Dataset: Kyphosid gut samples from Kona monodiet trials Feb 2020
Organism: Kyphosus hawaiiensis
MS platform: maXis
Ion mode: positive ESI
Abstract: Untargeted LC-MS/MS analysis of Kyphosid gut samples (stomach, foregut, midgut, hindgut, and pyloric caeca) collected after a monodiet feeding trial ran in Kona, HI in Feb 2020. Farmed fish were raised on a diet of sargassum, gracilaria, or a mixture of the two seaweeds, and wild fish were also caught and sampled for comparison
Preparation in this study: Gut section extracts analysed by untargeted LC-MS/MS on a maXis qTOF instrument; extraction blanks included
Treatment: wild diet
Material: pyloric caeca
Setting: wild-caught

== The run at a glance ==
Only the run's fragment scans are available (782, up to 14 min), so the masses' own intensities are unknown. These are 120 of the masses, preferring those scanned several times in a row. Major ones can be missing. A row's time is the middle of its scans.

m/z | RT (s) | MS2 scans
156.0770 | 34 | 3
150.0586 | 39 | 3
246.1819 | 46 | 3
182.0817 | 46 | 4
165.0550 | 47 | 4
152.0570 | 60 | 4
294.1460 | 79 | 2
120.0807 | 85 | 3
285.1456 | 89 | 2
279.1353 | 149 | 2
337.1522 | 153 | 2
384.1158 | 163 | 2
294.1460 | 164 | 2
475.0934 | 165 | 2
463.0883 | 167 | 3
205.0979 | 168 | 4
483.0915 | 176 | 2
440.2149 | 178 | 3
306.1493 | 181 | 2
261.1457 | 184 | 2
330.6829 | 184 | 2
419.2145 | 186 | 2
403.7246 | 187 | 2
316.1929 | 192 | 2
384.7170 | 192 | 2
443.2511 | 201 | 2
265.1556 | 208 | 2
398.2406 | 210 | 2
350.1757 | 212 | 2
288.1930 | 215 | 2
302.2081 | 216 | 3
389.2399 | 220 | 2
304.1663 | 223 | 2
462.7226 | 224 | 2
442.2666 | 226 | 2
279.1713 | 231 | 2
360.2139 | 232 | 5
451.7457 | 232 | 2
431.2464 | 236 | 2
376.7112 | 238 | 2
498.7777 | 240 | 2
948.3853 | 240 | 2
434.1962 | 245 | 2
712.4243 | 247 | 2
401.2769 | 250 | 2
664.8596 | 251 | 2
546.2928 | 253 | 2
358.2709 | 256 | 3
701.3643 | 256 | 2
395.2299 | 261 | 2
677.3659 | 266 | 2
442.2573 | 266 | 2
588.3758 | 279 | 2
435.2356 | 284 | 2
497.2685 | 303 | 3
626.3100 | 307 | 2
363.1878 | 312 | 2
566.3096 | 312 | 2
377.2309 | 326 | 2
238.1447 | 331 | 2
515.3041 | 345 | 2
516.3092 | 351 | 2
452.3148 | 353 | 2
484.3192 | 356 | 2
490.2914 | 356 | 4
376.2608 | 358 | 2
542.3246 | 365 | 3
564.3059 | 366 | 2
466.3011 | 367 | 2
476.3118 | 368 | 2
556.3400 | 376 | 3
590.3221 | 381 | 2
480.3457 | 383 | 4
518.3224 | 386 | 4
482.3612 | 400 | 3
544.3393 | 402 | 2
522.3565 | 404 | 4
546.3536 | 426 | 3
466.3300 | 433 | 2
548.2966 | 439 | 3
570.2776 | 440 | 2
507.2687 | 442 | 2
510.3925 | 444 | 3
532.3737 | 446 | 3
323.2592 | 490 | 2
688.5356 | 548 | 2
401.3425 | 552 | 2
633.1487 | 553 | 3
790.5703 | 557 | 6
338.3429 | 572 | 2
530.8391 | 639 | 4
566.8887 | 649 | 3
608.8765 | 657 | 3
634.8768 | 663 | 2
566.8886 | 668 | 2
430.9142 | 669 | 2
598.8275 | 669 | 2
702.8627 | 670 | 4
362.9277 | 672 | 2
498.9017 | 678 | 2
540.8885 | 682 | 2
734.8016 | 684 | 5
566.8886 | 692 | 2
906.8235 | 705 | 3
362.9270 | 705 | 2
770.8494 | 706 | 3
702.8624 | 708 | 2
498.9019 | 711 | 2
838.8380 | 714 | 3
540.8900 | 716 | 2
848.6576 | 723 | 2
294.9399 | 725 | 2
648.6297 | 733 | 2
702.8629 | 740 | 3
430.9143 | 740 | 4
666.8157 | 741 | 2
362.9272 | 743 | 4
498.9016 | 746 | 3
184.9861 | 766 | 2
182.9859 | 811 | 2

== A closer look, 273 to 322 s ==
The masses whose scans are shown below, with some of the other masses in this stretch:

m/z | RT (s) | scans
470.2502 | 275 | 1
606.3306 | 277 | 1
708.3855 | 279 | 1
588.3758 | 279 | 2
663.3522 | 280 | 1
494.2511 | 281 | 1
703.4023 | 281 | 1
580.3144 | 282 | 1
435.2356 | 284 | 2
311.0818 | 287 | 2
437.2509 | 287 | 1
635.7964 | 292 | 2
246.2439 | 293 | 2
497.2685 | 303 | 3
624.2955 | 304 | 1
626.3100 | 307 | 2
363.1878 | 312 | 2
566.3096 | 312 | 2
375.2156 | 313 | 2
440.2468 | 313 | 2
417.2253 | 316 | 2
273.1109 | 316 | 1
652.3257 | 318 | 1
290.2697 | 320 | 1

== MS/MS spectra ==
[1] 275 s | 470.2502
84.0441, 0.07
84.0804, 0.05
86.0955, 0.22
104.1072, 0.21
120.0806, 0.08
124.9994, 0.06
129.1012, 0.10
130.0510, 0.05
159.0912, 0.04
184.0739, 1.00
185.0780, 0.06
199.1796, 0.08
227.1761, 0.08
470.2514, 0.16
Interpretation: A weak lead: LPC 12:1;O2, C20H40NO9P, [M+H]+.
Assigned peaks:
470.2514 C20H41NO9P+ precursor
184.0739 C5H15NO4P+
124.9994 C2H6O4P+
104.1072 C5H14NO+
86.0955 C5H12N+
84.0804 C5H10N+
84.0441 C4H6NO+

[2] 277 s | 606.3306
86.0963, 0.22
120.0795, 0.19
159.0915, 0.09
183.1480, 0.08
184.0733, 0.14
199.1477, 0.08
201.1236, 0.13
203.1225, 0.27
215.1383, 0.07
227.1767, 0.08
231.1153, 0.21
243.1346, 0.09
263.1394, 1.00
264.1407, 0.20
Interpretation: By mass alone: 159.0915 C10H11N2+, 86.0963 C5H12N+. No confident formula. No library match.

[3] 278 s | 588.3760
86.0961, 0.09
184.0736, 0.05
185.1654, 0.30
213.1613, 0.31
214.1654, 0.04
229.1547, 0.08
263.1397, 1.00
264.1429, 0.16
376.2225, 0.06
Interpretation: C31H50N5O6+; most likely C31H49N5O6 as [M+H]+. No structure assigned.
Assigned peaks:
376.2225 C20H30N3O4+
263.1397 C14H19N2O3+
229.1547 C11H21N2O3+
185.1654 C10H21N2O+
86.0961 C5H12N+
Structure candidates for C31H49N5O6 [M+H]+, most likely first:
CCC(C)C(NC(=O)C(N)C(C)C)C(=O)NC(C(=O)N1CCCC1C(=O)NC(Cc1ccccc1)C(=O)O)C(C)CC (in silico) 0.11
none of these 0.89

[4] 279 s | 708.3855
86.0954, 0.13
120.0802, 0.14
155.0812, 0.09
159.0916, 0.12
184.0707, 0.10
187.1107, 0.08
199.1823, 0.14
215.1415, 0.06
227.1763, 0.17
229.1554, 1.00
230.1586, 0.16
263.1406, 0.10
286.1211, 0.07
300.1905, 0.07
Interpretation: Ion C41H48F2N7O2+; neutral C41H47F2N7O2, RDBE 21; structure open.
Assigned peaks:
229.1554 C9H18FN6+
227.1763 C12H23N2O2+
155.0812 C7H11N2O2+
86.0954 C5H12N+

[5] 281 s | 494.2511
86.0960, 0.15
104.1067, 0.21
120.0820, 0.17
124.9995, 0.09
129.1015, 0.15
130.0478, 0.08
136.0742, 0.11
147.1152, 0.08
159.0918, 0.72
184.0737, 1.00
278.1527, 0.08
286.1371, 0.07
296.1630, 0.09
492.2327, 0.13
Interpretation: By mass alone: 104.1067 C5H14NO+, 86.0960 C5H12N+. Possible markers: 104.1067 (choline). No confident formula. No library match.

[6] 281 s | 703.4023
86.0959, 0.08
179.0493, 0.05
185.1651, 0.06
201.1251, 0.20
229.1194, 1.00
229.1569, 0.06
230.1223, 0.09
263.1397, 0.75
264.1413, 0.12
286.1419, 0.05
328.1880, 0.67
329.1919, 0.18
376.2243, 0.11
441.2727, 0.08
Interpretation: C35H55N6O9+; most likely C35H54N6O9 as [M+H]+. No structure assigned.
Assigned peaks:
441.2727 C26H37N2O4+
263.1397 C14H19N2O3+
229.1194 C11H13N6+
201.1251 C12H15N3+•
185.1651 C10H21N2O+
179.0493 C13H7O+
86.0959 C5H12N+

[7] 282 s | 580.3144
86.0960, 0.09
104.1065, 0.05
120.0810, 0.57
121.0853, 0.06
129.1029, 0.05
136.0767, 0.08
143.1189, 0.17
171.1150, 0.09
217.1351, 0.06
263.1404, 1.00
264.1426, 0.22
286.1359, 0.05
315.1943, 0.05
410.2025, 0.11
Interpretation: By mass alone: 104.1065 C5H14NO+, 86.0960 C5H12N+. No confident formula. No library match.

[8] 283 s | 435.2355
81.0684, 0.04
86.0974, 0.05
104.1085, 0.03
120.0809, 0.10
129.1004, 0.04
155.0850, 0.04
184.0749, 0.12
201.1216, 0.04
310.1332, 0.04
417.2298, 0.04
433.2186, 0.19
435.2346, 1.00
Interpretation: By mass alone: 155.0850 C12H11+. No confident formula. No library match.

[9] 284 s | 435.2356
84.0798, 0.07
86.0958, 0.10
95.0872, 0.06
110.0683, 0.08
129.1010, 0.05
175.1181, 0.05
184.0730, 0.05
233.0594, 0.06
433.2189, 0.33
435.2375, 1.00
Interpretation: By mass alone: 86.0958 C5H12N+, 84.0798 C5H10N+. Possible markers: 84.0798 (lysine or pipecolate immonium). No confident formula. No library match.

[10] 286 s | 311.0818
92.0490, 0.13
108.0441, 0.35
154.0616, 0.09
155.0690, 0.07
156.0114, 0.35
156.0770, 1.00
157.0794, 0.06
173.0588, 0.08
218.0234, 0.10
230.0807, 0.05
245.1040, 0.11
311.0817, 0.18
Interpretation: Likely Sulfadimethoxine, COc1cc(NS(=O)(=O)c2ccc(N)cc2)nc(OC)n1 (C12H14N4O4S, [M+H]+). Class: Benzene and substituted derivatives.
Assigned peaks:
311.0817 C12H15N4O4S+ precursor
245.1040 C12H13N4O2+ loss of H2O2S
218.0234 C6H8N3O4S+ loss of C6H7N
156.0770 C6H10N3O2+ loss of C6H5NO2S
156.0114 C6H6NO2S+ loss of C6H9N3O2
154.0616 C6H8N3O2+ loss of C6H7NO2S
108.0441 C6H6NO+
92.0490 C6H6N+
Structure candidates for C12H14N4O4S [M+H]+, most likely first:
Sulfadimethoxine, COc1cc(NS(=O)(=O)c2ccc(N)cc2)nc(OC)n1 0.79
sulphamoprine, COc1cc(OC)nc(NS(=O)(=O)c2ccc(N)cc2)n1 0.09
Sulfadoxine, COc1ncnc(NS(=O)(=O)c2ccc(N)cc2)c1OC 0.05
none of these 0.07

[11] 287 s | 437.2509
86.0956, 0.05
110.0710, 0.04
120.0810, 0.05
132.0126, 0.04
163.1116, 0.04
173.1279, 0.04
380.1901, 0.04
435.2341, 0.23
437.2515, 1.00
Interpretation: By mass alone: 86.0956 C5H12N+. Possible markers: 86.0956 (leucine or isoleucine immonium). No confident formula. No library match.

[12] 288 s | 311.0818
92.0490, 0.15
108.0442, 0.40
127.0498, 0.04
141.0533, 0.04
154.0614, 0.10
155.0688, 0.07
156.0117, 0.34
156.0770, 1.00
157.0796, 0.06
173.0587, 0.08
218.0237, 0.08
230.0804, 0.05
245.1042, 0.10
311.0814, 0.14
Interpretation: Likely Sulfadimethoxine, COc1cc(NS(=O)(=O)c2ccc(N)cc2)nc(OC)n1 (C12H14N4O4S, [M+H]+).
Assigned peaks:
311.0814 C12H15N4O4S+ precursor
245.1042 C12H13N4O2+ loss of H2O2S
218.0237 C6H8N3O4S+ loss of C6H7N
156.0770 C6H10N3O2+ loss of C6H5NO2S
156.0117 C6H6NO2S+ loss of C6H9N3O2
154.0614 C6H8N3O2+ loss of C6H7NO2S
127.0498 C5H7N2O2+ loss of C7H8N2O2S
108.0442 C6H6NO+
92.0490 C6H6N+
Structure candidates for C12H14N4O4S [M+H]+, most likely first:
Sulfadimethoxine, COc1cc(NS(=O)(=O)c2ccc(N)cc2)nc(OC)n1 0.79
sulphamoprine, COc1cc(OC)nc(NS(=O)(=O)c2ccc(N)cc2)n1 0.09
Sulfadoxine, COc1ncnc(NS(=O)(=O)c2ccc(N)cc2)c1OC 0.05
none of these 0.07

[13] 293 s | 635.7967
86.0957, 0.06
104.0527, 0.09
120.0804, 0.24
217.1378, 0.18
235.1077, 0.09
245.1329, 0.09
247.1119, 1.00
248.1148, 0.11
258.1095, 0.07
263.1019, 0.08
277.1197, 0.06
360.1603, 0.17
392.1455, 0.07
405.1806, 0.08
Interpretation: By mass alone: 86.0957 C5H12N+. No confident formula. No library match.

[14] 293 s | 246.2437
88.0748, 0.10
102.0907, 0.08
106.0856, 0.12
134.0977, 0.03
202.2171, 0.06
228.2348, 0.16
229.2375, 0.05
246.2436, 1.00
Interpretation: Ion formula C14H32NO2+; adduct and structure open.
Assigned peaks:
246.2436 C14H32NO2+ precursor
202.2171 C12H28NO+ loss of C2H4O

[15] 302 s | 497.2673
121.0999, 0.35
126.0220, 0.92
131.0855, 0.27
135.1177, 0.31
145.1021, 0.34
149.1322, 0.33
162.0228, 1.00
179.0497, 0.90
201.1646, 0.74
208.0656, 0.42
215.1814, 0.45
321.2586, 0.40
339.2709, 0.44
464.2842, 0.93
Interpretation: By mass alone: 149.1322 C11H17+, 131.0855 C10H11+. No confident formula. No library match.

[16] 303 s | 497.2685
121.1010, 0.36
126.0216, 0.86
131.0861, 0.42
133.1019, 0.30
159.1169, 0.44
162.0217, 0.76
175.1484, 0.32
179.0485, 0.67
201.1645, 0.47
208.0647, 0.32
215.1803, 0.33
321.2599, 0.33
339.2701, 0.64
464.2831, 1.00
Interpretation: By mass alone: 159.1169 C12H15+, 133.1019 C10H13+, 131.0861 C10H11+, 121.1010 C9H13+. No confident formula. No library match.

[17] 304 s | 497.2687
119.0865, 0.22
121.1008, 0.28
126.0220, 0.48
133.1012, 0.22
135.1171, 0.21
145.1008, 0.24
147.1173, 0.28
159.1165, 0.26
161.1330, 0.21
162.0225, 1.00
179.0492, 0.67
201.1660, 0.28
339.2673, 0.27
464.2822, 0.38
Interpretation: By mass alone: 161.1330 C12H17+, 159.1165 C12H15+, 147.1173 C11H15+, 145.1008 C11H13+, 135.1171 C10H15+, 133.1012 C10H13+, 121.1008 C9H13+. No confident formula. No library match.

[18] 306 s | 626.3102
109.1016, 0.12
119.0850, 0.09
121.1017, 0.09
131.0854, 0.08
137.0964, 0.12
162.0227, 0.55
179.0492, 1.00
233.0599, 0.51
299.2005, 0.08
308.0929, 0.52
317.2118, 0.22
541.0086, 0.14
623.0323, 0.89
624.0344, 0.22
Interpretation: Ion formula probably C30H48N3O9S+.
Assigned peaks:
317.2118 C20H29O3+
299.2005 C20H27O2+
137.0964 C9H13O+
131.0854 C10H11+
121.1017 C9H13+
119.0850 C9H11+
109.1016 C8H13+

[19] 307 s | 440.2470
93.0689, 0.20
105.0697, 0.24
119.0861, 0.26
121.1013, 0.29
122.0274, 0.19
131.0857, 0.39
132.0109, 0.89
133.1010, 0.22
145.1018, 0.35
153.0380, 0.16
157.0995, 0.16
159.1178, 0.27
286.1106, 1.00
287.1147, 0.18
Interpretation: C23H38NO5S+; most likely C23H37NO5S as [M+H]+. No structure assigned.
Assigned peaks:
286.1106 C13H20NO4S+ loss of C10H18O
145.1018 C11H13+
133.1010 C10H13+
132.0109 C4H6NO2S+
131.0857 C10H11+
122.0274 C3H8NO2S+
121.1013 C9H13+
119.0861 C9H11+
105.0697 C8H9+
93.0689 C7H9+
Structure candidates, most likely first:
LTE4, CCCCCC=CCC=CC=CC=CC(SCC(N)C(=O)O)C(O)CCCC(=O)O as [M+H]+ 0.06
14,15-LTE4 (LMFA03020033), CCCCCC(O)C(C=CC=CC=CCC=CCCCC(=O)O)SCC(N)C(=O)O as [M+H]+ 0.05
eLTB3, CCCCCC=CCC(O)CC=CC=CC(SCC(N)C(=O)O)C(O)CCCC(=O)O as [M+H-H2O]+ 0.03
none of these 0.86

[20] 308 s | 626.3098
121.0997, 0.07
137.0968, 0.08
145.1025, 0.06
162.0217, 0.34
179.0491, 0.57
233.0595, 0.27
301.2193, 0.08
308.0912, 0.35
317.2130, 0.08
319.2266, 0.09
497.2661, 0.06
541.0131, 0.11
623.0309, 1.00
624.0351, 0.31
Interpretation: Ion formula probably C30H48N3O9S+.
Assigned peaks:
497.2661 C25H41N2O6S+ loss of C5H7NO3
319.2266 C20H31O3+
317.2130 C17H33O3S+
301.2193 C17H33O2S+
162.0217 C5H8NO3S+
137.0968 C9H13O+

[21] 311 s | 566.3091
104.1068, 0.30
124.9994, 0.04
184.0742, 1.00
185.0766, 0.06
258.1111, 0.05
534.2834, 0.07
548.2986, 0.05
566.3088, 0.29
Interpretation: Ion formula probably C26H49NO10P+.

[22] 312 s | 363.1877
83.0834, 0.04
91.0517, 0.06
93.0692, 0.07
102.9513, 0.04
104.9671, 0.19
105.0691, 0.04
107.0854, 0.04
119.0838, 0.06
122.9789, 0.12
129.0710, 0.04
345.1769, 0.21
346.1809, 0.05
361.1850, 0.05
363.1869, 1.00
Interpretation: Precursor loses H2O to 345.1769. By mass alone: 107.0854 C8H11+, 105.0691 C8H9+, 93.0692 C7H9+. No confident formula. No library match.

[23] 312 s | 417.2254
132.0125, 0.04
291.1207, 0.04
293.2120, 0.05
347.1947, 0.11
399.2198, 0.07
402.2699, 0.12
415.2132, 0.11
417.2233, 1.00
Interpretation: Ion formula probably C22H34NaO6+. This scan alone may not settle the call.

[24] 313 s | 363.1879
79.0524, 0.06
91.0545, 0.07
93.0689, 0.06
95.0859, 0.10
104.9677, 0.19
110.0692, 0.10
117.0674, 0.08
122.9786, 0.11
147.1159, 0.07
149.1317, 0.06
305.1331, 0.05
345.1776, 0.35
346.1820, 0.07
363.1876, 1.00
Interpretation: By mass alone: 149.1317 C11H17+, 147.1159 C11H15+, 95.0859 C7H11+, 93.0689 C7H9+, 91.0545 C7H7+. Possible markers: 91.0545 (benzyl or tropylium). No confident formula. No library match.

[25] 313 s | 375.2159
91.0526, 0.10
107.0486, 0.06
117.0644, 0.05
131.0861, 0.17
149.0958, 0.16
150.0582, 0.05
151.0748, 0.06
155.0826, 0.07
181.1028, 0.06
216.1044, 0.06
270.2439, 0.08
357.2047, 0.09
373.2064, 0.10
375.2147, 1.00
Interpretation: Ion formula probably C22H31O5+.

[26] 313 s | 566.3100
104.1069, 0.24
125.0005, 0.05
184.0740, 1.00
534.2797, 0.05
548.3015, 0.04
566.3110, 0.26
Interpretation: Ion formula probably C26H49NO10P+.
Assigned peaks:
566.3110 C26H49NO10P+ precursor
534.2797 C25H45NO9P+ loss of CH4O
184.0740 C5H15NO4P+
125.0005 C2H6O4P+
104.1069 C5H14NO+

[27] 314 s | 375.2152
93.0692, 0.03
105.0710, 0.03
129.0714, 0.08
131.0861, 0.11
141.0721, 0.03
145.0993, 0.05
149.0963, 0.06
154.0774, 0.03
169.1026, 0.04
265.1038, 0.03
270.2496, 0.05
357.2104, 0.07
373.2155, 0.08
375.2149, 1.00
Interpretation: C20H32NaO5+; most likely C20H32O5 as [M+Na]+. No structure assigned.

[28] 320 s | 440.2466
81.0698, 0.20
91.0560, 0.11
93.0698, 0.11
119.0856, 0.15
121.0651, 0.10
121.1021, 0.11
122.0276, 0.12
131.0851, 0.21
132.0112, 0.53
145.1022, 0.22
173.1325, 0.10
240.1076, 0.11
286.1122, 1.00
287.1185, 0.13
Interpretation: C23H38NO5S+; most likely C23H37NO5S as [M+H]+. No structure assigned.

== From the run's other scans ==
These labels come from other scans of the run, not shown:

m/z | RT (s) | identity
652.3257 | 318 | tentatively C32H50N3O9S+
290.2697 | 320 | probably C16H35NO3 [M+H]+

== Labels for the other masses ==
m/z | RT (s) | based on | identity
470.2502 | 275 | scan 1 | tentatively LPC 12:1;O2, C20H40NO9P [M+H]+
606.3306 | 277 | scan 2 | unknown
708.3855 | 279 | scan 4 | C41H48F2N7O2+
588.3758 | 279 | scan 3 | probably C31H49N5O6 [M+H]+
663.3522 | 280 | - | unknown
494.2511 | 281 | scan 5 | unknown
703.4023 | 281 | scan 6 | probably C35H54N6O9 [M+H]+
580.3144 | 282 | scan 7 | unknown
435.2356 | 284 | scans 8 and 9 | unknown
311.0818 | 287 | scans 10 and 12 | likely Sulfadimethoxine, C12H14N4O4S [M+H]+, often an added standard
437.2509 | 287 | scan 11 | unknown
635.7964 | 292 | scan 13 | unknown
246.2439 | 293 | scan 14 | C14H32NO2+
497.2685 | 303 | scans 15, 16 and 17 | unknown
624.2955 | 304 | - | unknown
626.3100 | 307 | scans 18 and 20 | tentatively C30H48N3O9S+
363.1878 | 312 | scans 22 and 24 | unknown
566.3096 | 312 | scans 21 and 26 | tentatively C26H49NO10P+
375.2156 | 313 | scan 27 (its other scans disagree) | probably C20H32O5 [M+Na]+
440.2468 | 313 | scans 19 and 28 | probably C23H37NO5S [M+H]+
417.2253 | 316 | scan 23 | tentatively C22H34NaO6+
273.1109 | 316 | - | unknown